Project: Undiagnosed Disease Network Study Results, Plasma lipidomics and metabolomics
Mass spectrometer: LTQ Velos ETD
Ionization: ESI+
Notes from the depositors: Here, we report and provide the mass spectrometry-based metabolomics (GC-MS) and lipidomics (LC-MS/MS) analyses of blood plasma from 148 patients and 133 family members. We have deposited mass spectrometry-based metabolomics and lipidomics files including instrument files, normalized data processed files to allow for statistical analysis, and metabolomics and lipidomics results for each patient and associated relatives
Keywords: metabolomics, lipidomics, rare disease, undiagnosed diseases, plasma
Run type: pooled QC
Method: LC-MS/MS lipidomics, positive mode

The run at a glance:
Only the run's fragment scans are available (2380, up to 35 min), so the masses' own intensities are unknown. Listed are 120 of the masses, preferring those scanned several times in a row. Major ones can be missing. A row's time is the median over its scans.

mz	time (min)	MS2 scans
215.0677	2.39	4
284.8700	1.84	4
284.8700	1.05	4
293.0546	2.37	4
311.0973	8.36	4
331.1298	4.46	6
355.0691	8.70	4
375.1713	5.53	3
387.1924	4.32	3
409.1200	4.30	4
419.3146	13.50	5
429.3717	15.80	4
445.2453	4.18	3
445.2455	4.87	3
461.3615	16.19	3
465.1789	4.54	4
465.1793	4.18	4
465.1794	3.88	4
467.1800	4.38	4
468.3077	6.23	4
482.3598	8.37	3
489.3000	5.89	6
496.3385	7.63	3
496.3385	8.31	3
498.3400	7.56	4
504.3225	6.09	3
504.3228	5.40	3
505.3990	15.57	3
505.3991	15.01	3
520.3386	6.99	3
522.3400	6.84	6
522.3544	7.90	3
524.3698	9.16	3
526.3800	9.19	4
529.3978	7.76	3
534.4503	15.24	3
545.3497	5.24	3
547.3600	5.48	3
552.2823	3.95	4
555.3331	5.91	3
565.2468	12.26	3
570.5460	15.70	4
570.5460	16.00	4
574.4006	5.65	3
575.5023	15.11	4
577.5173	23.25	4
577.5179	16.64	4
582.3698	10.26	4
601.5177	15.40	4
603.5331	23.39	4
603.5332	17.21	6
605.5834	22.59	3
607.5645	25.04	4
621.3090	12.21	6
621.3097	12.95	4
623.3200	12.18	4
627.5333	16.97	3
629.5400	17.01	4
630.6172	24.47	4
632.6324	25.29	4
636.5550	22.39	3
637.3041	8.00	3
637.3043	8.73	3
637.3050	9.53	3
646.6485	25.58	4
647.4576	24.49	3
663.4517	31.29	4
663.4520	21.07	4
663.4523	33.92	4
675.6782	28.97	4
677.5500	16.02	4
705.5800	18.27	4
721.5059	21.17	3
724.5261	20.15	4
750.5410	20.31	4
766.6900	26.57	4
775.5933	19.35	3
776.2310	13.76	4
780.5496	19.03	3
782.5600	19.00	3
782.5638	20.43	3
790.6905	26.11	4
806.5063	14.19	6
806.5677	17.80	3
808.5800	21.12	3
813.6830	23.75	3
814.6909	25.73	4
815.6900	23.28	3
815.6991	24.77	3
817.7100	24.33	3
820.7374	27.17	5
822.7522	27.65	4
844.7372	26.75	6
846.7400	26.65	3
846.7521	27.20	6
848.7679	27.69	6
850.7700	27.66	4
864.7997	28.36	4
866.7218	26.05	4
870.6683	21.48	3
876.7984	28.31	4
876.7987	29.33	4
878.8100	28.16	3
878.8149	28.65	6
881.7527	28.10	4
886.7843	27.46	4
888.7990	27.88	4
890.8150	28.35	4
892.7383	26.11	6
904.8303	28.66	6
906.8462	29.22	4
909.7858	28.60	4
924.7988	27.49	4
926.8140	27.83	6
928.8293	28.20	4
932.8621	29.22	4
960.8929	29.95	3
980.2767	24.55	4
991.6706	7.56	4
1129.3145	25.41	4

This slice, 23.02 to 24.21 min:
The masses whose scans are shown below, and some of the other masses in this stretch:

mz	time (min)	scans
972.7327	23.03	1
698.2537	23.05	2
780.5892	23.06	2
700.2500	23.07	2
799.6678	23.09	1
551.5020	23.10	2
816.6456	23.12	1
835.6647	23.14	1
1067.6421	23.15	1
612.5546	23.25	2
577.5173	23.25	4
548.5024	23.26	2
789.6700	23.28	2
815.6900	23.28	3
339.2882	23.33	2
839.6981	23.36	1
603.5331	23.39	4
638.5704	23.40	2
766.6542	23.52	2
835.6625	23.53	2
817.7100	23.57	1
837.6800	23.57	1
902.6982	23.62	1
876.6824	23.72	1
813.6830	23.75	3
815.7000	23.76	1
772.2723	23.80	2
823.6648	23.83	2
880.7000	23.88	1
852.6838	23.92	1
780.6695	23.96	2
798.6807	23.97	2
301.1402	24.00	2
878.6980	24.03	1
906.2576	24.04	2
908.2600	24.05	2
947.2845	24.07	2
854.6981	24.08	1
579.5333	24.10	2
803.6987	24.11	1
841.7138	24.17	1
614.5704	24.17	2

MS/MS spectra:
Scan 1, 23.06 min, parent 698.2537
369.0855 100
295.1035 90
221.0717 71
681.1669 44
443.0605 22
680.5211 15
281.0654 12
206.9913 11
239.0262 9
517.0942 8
Likely siloxane background ion. This scan alone may not settle the call. Confidence 0.93.

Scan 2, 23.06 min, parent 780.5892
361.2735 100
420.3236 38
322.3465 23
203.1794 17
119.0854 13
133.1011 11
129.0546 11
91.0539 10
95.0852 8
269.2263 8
The ion is C45H83NO7P+. Confidence 1.00. Class: Glycerophospholipids.
Fragment ions:
91.0539 = C7H7+
95.0852 = C7H11+
119.0854 = C9H11+
129.0546 = C6H9O3+
133.1011 = C10H13+
203.1794 = C15H23+
269.2263 = C20H29+
322.3465 = C22H44N+
361.2735 = C23H37O3+
420.3236 = C22H47NO4P+

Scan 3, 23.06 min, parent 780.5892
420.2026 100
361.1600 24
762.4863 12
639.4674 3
Best ion formula, uncertain: C45H83NO7P+.

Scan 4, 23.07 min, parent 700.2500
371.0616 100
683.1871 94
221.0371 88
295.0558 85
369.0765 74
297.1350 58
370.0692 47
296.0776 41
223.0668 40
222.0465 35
Likely siloxane background ion. This scan alone may not settle the call. Confidence 0.93.

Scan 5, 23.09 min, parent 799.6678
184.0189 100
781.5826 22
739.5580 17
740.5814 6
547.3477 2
Best ion formula, uncertain: C46H92N2O6P+. This scan alone may not settle the call.

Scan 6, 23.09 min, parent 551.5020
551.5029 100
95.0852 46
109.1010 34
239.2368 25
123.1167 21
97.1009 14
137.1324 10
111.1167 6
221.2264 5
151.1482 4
The ion is C35H67O4+. Confidence 1.00. Class: Glycerolipids.
Fragment ions:
95.0852 = C7H11+
97.1009 = C7H13+
109.1010 = C8H13+
111.1167 = C8H15+
123.1167 = C9H15+
137.1324 = C10H17+
151.1482 = C11H19+
221.2264 = C16H29+
239.2368 = C16H31O+
551.5029 = C35H67O4+ precursor

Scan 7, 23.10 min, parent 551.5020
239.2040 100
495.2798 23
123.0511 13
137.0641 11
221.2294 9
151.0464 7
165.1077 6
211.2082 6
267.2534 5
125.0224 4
The ion is C35H67O4+. This scan alone may not settle the call. Much of the strong signal is not assigned to this ion.

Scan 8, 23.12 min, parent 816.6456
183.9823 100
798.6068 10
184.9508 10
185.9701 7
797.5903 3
Best ion formula, uncertain: C46H91NO8P+. Much of the strong signal is not assigned to this ion.

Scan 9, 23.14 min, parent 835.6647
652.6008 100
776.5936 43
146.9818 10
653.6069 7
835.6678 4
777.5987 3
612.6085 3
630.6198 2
Lipid SM 42:2;O2 (C47H93N2O6P, [M+Na]+); chains and positions are not fixed. Confidence 0.94.
Fragment ions:
146.9818 = C2H5NaO4P+
776.5936 = C44H84NNaO6P+ (loss of C3H9N)
835.6678 = C47H93N2NaO6P+ precursor

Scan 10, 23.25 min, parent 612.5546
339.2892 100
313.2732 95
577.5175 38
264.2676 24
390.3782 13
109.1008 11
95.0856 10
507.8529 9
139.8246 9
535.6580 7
The ion is C37H74NO5+. Confidence 1.00. Class: Glycerolipids.
Fragment ions:
95.0856 = C7H11+
109.1008 = C8H13+
264.2676 = C18H34N+
313.2732 = C19H37O3+
339.2892 = C21H39O3+
577.5175 = C37H69O4+ (loss of H2O + NH3)

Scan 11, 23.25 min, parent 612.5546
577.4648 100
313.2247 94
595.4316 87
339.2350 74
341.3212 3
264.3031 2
The ion is C37H74NO5+. This scan alone may not settle the call. Much of the strong signal is not assigned to this ion.

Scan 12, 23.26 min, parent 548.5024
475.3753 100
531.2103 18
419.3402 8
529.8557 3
The ion is C35H66NO3+. This scan alone may not settle the call. Much of the strong signal is not assigned to this ion.

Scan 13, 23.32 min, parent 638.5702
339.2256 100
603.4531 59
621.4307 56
The ion is C39H76NO5+. This scan alone may not settle the call. Much of the strong signal is not assigned to this ion.

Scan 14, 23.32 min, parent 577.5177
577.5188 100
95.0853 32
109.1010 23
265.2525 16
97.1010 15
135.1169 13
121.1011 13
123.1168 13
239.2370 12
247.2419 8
The ion is C37H69O4+. Confidence 1.00. Class: Glycerolipids.
Fragment ions:
95.0853 = C7H11+
97.1010 = C7H13+
109.1010 = C8H13+
121.1011 = C9H13+
123.1168 = C9H15+
135.1169 = C10H15+
239.2370 = C16H31O+
247.2419 = C18H31+
265.2525 = C18H33O+
577.5188 = C37H69O4+ precursor

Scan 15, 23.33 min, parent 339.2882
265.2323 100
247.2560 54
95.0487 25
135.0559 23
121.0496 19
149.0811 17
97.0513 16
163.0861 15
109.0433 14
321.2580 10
The ion is C21H39O3+. This scan alone may not settle the call. Much of the strong signal is not assigned to this ion.

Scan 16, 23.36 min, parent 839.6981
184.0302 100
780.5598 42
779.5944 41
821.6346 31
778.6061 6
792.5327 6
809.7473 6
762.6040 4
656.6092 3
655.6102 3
Best ion formula, uncertain: C49H96N2O6P+. This scan alone may not settle the call. Much of the strong signal is not assigned to this ion.

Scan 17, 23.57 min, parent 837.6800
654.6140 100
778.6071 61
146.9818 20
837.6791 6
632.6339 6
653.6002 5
Likely the lipid SM 42:1;O2 (C47H95N2O6P, [M+Na]+). Confidence 0.87.
Fragment ions:
146.9818 = C2H5NaO4P+
632.6339 = C42H82NO2+
654.6140 = C42H81NNaO2+
778.6071 = C44H86NNaO6P+ (loss of C3H9N)
837.6791 = C47H95N2NaO6P+ precursor

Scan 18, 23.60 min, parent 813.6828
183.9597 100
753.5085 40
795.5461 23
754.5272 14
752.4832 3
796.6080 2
Best ion formula, uncertain: C47H94N2O6P+. This scan alone may not settle the call. Much of the strong signal is not assigned to this ion.

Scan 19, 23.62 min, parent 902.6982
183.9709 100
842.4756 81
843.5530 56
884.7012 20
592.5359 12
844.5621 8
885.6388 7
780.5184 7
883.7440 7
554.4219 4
Best ion formula, uncertain: C54H97NO7P+. This scan alone may not settle the call. Much of the strong signal is not assigned to this ion.

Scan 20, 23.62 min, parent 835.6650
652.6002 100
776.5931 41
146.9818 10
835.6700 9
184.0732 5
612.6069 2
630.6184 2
Lipid SM 42:2;O2 (C47H93N2O6P, [M+Na]+); chains and positions are not fixed. Confidence 0.94.
Fragment ions:
146.9818 = C2H5NaO4P+
776.5931 = C44H84NNaO6P+ (loss of C3H9N)
835.6700 = C47H93N2NaO6P+ precursor

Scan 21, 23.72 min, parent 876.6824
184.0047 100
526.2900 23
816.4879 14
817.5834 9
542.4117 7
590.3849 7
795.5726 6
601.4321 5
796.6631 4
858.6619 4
Best ion formula, uncertain: C52H95NO7P+. This scan alone may not settle the call.

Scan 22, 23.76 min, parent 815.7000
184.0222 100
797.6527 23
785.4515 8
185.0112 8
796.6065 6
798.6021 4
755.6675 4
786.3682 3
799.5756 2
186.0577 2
Best ion formula, uncertain: C47H96N2O6P+. This scan alone may not settle the call. Much of the strong signal is not assigned to this ion.

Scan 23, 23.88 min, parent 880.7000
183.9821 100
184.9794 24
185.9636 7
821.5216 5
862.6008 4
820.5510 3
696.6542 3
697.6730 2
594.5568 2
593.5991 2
Best ion formula, uncertain: C52H97NO7P+. What was isolated is the M+2 isotope of that ion.

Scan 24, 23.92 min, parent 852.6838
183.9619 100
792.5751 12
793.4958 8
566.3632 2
The ion is C50H95NO7P+. This scan alone may not settle the call. Much of the strong signal is not assigned to this ion.

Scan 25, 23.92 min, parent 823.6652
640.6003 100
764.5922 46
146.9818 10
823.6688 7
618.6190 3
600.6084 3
Ion C46H93N2NaO6P+, likely [M+Na]+ of C46H93N2O6P; structure open. Confidence 0.92. Class: Sphingolipids.
Fragment ions:
146.9818 = C2H5NaO4P+
764.5922 = C43H84NNaO6P+ (loss of C3H9N)
823.6688 = C46H93N2NaO6P+ precursor

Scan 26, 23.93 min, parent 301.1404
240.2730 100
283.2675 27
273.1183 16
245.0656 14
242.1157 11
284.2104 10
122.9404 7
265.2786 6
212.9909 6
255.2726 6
The ion is C16H22NaO4+. Another ion of the same compound would help confirm this.

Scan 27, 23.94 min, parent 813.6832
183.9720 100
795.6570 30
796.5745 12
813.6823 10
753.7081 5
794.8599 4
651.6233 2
Best ion formula, uncertain: C47H94N2O6P+. This scan alone may not settle the call. Much of the strong signal is not assigned to this ion.

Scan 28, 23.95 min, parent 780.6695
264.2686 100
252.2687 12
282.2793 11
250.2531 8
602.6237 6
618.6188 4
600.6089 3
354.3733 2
Ion C47H90NO7+, likely [M+H-H2O]+ of C47H91NO8; structure open. Confidence 0.99. Class: Sphingolipids.
Fragment ions:
250.2531 = C17H32N+
252.2687 = C17H34N+
264.2686 = C18H34N+
282.2793 = C18H36NO+
602.6237 = C41H80NO+

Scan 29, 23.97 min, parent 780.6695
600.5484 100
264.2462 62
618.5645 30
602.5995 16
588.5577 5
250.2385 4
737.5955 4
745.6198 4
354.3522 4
Ion C47H90NO7+, likely [M+H-H2O]+ of C47H91NO8; structure open. Confidence 0.92. Class: Sphingolipids. This scan alone may not settle the call.
Fragment ions:
588.5577 = C35H74NO5+
600.5484 = C40H72O3+•
618.5645 = C36H76NO6+

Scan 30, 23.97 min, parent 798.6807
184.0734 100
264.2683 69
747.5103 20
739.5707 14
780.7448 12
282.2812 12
Level 3: HexCer 18:1;O2/23:0 | C47H91NO8 | [M+H]+.
Fragment ions:
264.2683 = C18H34N+

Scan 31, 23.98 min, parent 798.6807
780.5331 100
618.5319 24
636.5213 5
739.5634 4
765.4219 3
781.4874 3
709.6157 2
The ion is C47H92NO8+. This scan alone may not settle the call.

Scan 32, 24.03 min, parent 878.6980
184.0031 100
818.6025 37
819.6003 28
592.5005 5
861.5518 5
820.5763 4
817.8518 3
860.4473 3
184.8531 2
Tentatively the lipid PC O-44:5 (C52H96NO7P, [M+H]+). This scan alone may not settle the call. Confidence 0.69.

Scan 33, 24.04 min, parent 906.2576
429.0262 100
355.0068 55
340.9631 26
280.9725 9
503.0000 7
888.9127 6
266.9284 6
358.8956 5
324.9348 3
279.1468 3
Likely siloxane background ion. This scan alone may not settle the call. Confidence 0.93.

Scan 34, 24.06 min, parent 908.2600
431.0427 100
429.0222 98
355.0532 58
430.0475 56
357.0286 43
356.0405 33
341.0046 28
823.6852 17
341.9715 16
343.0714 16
Likely siloxane background ion. This scan alone may not settle the call. Confidence 0.93.

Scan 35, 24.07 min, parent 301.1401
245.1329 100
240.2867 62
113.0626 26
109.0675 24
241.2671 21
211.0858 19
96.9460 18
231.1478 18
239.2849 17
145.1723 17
The ion is C16H22NaO4+. Another ion of the same compound would help confirm this.

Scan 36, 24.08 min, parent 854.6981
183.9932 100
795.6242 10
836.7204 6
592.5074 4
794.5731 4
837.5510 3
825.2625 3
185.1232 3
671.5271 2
Best ion formula, uncertain: C50H97NO7P+. This scan alone may not settle the call.

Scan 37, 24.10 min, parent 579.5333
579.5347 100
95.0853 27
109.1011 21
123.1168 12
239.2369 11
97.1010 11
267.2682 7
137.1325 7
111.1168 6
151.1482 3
The ion is C37H71O4+. Confidence 1.00. Class: Glycerolipids.
Fragment ions:
95.0853 = C7H11+
97.1010 = C7H13+
109.1011 = C8H13+
111.1168 = C8H15+
123.1168 = C9H15+
137.1325 = C10H17+
151.1482 = C11H19+
239.2369 = C16H31O+
267.2682 = C18H35O+
579.5347 = C37H71O4+ precursor

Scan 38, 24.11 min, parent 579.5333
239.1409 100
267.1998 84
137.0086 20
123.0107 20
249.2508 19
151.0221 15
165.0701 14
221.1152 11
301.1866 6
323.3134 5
The ion is C37H71O4+. This scan alone may not settle the call.

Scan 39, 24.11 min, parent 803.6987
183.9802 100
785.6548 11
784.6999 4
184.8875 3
Best ion formula, uncertain: C46H96N2O6P+.

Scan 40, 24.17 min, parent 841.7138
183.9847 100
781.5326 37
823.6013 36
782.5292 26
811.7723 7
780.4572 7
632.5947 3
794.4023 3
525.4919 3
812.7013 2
The ion is C49H98N2O6P+. This scan alone may not settle the call. Much of the strong signal is not assigned to this ion.

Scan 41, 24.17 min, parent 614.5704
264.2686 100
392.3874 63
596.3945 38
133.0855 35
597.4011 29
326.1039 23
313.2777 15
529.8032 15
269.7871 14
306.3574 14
The ion is C37H76NO5+. This scan alone may not settle the call.

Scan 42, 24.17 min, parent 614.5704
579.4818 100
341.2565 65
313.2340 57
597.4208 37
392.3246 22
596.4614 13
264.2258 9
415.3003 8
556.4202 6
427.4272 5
Best ion formula, uncertain: C37H76NO5+. This scan alone may not settle the call.

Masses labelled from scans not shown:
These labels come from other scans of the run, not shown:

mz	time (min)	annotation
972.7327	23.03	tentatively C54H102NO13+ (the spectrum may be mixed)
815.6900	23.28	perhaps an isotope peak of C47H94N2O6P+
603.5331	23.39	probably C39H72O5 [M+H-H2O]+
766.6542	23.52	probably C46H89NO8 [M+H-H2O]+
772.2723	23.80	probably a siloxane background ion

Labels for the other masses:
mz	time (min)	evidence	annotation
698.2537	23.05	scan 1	probably a siloxane background ion
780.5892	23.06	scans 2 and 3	C45H83NO7P+
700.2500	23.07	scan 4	probably a siloxane background ion
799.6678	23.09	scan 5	tentatively C46H92N2O6P+
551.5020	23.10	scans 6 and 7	C35H67O4+
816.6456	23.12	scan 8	tentatively C46H91NO8P+ (the spectrum may be mixed)
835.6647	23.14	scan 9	SM 42:2;O2, C47H93N2O6P [M+Na]+
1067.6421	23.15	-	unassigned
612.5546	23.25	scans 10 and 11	C37H74NO5+
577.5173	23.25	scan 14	C37H69O4+
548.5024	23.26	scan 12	probably C35H66NO3+ (the spectrum may be mixed)
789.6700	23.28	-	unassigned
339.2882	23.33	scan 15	probably C21H39O3+ (the spectrum may be mixed)
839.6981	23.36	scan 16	tentatively C49H96N2O6P+ (the spectrum may be mixed)
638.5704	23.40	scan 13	probably C39H76NO5+ (the spectrum may be mixed)
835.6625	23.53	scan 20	SM 42:2;O2, C47H93N2O6P [M+Na]+
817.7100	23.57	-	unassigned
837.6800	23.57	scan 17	likely SM 42:1;O2, C47H95N2O6P [M+Na]+
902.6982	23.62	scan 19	tentatively C54H97NO7P+ (the spectrum may be mixed)
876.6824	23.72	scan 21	tentatively C52H95NO7P+
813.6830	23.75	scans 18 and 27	tentatively C47H94N2O6P+ (the spectrum may be mixed)
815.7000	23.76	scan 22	tentatively C47H96N2O6P+ (the spectrum may be mixed)
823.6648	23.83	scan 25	probably C46H93N2O6P [M+Na]+
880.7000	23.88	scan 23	perhaps an isotope peak of C52H97NO7P+
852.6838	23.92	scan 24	probably C50H95NO7P+ (the spectrum may be mixed)
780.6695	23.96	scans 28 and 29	probably C47H91NO8 [M+H-H2O]+
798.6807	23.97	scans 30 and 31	HexCer 18:1;O2/23:0, C47H91NO8 [M+H]+
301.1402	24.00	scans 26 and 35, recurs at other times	probably C16H22NaO4+ (perhaps background, or a peak's tail)
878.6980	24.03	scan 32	tentatively PC O-44:5, C52H96NO7P [M+H]+
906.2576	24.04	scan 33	probably a siloxane background ion
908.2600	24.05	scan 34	probably a siloxane background ion
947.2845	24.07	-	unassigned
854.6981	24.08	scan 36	tentatively C50H97NO7P+
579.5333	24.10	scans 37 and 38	C37H71O4+
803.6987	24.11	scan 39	tentatively C46H96N2O6P+
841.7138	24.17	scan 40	probably C49H98N2O6P+ (the spectrum may be mixed)
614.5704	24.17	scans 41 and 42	probably C37H76NO5+